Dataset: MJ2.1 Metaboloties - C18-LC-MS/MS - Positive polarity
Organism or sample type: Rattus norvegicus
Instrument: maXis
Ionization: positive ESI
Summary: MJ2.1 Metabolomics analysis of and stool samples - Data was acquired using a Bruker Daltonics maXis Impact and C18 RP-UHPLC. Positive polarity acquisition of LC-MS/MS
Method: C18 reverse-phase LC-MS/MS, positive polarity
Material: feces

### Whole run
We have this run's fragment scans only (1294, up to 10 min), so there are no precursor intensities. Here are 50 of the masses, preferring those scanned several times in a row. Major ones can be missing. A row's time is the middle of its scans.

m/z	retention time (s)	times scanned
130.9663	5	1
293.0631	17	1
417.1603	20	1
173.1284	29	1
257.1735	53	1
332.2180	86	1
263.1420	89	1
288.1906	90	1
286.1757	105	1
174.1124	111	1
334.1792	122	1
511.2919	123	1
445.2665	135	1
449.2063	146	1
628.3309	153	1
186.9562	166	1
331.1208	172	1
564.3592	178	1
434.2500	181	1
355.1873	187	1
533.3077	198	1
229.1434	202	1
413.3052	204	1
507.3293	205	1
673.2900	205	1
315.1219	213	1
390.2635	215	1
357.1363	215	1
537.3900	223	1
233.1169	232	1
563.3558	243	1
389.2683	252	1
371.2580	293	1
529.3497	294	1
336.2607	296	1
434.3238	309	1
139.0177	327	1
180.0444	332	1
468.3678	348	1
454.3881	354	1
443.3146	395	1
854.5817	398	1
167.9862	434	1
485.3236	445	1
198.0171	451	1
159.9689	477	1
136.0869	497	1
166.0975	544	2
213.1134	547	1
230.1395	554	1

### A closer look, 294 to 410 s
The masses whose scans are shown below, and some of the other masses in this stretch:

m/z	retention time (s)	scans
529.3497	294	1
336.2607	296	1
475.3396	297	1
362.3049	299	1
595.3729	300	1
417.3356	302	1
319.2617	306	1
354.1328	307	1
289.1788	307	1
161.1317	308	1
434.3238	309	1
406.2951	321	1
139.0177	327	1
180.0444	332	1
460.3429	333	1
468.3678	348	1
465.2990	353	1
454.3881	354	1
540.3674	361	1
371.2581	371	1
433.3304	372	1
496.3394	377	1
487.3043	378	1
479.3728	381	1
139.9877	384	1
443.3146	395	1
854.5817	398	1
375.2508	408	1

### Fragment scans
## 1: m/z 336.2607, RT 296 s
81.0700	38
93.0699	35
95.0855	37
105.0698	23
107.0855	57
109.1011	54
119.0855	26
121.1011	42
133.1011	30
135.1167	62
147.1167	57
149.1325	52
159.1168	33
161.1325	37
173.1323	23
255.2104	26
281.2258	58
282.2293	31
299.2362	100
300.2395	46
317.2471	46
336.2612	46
Best ion formula, uncertain: C21H35O3+. What was isolated is the M+1 isotope of that ion.

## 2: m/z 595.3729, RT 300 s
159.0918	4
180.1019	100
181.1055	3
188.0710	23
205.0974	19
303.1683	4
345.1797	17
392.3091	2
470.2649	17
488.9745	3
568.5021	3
Tentatively Trp-CA, CC(CCC(=O)NC(Cc1c[nH]c2ccccc12)C(=O)O)C1CCC2C3C(O)CC4CC(O)CCC4(C)C3CC(O)C12C or a related isomer (C35H50N2O6, [M+H]+).
Possible structures for C35H50N2O6 [M+H]+ (probability):
- Trp-CA, CC(CCC(=O)NC(Cc1c[nH]c2ccccc12)C(=O)O)C1CCC2C3C(O)CC4CC(O)CCC4(C)C3CC(O)C12C 20%
- other 80%
Assigned peaks:
- 470.2649 C28H38O6+•
- 345.1797 C19H25N2O4+
- 205.0974 C11H13N2O2+
- 188.0710 C11H10NO2+
- 180.1019 C10H14NO2+

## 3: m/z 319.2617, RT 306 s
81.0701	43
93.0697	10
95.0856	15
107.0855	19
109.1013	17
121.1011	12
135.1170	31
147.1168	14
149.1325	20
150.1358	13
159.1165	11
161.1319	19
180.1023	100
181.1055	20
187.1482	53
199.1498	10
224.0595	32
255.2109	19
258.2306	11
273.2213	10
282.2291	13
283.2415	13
Best ion formula, uncertain: C21H35O2+.
Possible structures for C21H34O2 [M+H]+ (probability):
- 3alpha-hydroxy-5alpha-pregnan-20-one, CC(=O)C1CCC2C3CCC4CC(O)CCC4(C)C3CCC12C 10%
- other 90%
Assigned peaks:
- 283.2415 C21H31+ loss of 2 H2O
- 273.2213 C19H29O+ loss of C2H6O
- 255.2109 C19H27+
- 187.1482 C14H19+
- 161.1319 C12H17+
- 159.1165 C12H15+
- 149.1325 C11H17+
- 147.1168 C11H15+
- 135.1170 C10H15+
- 121.1011 C9H13+
- 109.1013 C8H13+
- 107.0855 C8H11+
- 95.0856 C7H11+
- 93.0697 C7H9+
- 81.0701 C6H9+

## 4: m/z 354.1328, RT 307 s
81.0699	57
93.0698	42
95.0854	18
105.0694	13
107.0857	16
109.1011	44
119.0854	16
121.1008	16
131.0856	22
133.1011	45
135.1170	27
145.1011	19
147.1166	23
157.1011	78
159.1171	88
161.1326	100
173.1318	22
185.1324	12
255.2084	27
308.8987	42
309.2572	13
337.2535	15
Best ion formula, uncertain: C20H20NO5+. A better scan would help confirm this.
Assigned peaks:
- 185.1324 C14H17+
- 159.1171 C12H15+
- 157.1011 C12H13+
- 147.1166 C11H15+
- 145.1011 C11H13+
- 135.1170 C10H15+
- 133.1011 C10H13+
- 131.0856 C10H11+
- 121.1008 C9H13+
- 119.0854 C9H11+
- 109.1011 C8H13+
- 107.0857 C8H11+
- 105.0694 C8H9+
- 95.0854 C7H11+
- 93.0698 C7H9+
- 81.0699 C6H9+

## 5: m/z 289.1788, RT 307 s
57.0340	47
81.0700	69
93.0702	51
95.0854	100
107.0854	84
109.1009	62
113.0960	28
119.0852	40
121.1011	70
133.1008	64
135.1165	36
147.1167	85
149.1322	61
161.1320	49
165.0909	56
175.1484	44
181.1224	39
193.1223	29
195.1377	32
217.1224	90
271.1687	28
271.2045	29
Ion formula C18H25O3+; adduct and structure open.
Assigned peaks:
- 271.1687 C18H23O2+ loss of H2O
- 217.1224 C14H17O2+ loss of C4H8O
- 195.1377 C12H19O2+ loss of C6H6O
- 193.1223 C12H17O2+ loss of C6H8O
- 181.1224 C11H17O2+
- 175.1484 C13H19+
- 165.0909 C10H13O2+
- 161.1320 C12H17+
- 149.1322 C11H17+
- 147.1167 C11H15+
- 135.1165 C10H15+
- 133.1008 C10H13+
- 121.1011 C9H13+
- 119.0852 C9H11+
- 113.0960 C7H13O+
- 109.1009 C8H13+
- 107.0854 C8H11+
- 95.0854 C7H11+
- 93.0702 C7H9+
- 81.0700 C6H9+
- 57.0340 C3H5O+

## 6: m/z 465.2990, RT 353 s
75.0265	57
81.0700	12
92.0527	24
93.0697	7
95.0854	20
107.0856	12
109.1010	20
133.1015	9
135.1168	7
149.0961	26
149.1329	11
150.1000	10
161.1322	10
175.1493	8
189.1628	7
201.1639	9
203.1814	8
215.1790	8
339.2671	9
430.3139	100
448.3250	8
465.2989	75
Best ion formula, uncertain: C28H42NaO4+. Another ion of the same compound would help confirm this. Some main peaks are unassigned, so the spectrum may be mixed.

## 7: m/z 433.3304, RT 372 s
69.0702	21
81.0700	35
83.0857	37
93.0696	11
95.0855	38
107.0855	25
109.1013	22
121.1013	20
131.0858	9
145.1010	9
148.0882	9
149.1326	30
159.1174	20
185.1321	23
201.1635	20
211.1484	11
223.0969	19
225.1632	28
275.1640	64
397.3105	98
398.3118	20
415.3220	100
Ion formula C27H45O4+; adduct and structure open.
Assigned peaks:
- 415.3220 C27H43O3+ loss of H2O
- 397.3105 C27H41O2+ loss of 2 H2O
- 275.1640 C17H23O3+
- 225.1632 C17H21+
- 223.0969 C12H15O4+
- 211.1484 C16H19+
- 201.1635 C15H21+
- 185.1321 C14H17+
- 159.1174 C12H15+
- 149.1326 C11H17+
- 145.1010 C11H13+
- 131.0858 C10H11+
- 121.1013 C9H13+
- 109.1013 C8H13+
- 107.0855 C8H11+
- 95.0855 C7H11+
- 93.0696 C7H9+
- 83.0857 C6H11+
- 81.0700 C6H9+
- 69.0702 C5H9+

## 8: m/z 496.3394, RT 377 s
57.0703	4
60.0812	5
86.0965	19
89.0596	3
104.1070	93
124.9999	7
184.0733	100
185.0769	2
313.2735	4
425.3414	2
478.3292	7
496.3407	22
LPC 16:0, C24H50NO7P, [M+H]+; lysophosphatidylcholine by its class-specific fragments. Branching and the place of the chain on the backbone are not determined.
Assigned peaks:
- 496.3407 C24H51NO7P+ precursor
- 478.3292 C24H49NO6P+ loss of H2O
- 184.0733 C5H15NO4P+
- 124.9999 C2H6O4P+
- 104.1070 C5H14NO+
- 86.0965 C5H12N+
- 60.0812 C3H10N+

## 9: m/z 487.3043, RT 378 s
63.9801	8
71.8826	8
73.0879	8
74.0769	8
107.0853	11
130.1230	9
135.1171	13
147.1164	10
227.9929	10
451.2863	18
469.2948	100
Ion formula C29H43O6+; adduct and structure open.
Possible structures for C29H42O6 [M+H]+ (probability):
- CC(CC(=O)OCc1cc(=O)c(O)co1)C1CCC2C3CCC4CC(O)CCC4(C)C3CCC12C 23%
- other 77%
Assigned peaks:
- 469.2948 C29H41O5+ loss of H2O
- 451.2863 C29H39O4+ loss of 2 H2O
- 147.1164 C11H15+
- 135.1171 C10H15+
- 107.0853 C8H11+

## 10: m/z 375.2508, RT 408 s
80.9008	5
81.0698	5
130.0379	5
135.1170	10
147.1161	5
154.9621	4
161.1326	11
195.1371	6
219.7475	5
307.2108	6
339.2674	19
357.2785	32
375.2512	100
Fragments with one fitting formula: 161.1326 C12H17+, 147.1161 C11H15+, 135.1170 C10H15+, 81.0698 C6H9+.

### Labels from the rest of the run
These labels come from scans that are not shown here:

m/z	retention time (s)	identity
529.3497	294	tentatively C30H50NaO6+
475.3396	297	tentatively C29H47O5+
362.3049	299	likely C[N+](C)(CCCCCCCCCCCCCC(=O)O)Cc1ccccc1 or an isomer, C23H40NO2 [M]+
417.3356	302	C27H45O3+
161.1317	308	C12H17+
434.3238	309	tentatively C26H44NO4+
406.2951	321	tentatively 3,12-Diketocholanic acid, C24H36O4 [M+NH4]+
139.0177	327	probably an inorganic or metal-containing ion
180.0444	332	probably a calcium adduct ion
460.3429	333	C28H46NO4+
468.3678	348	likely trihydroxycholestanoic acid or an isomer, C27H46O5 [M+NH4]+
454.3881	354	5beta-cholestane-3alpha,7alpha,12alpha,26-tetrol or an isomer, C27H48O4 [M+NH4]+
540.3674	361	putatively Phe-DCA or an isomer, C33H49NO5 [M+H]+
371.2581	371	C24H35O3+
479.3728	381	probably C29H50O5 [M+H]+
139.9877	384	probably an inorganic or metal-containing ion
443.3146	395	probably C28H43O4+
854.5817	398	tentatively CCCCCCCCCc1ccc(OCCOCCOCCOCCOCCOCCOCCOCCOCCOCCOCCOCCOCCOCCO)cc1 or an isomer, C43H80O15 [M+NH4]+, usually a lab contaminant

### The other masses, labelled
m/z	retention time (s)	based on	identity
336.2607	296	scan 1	perhaps an isotope peak of C21H35O3+
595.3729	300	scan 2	tentatively Trp-CA or an isomer, C35H50N2O6 [M+H]+
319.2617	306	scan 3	tentatively C21H35O2+
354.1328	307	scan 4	tentatively C20H20NO5+
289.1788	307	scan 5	C18H25O3+
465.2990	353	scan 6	tentatively C28H42NaO4+ (the spectrum may be mixed)
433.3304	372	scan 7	C27H45O4+
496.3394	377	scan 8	LPC 16:0, C24H50NO7P [M+H]+
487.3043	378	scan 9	C29H43O6+
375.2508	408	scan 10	no label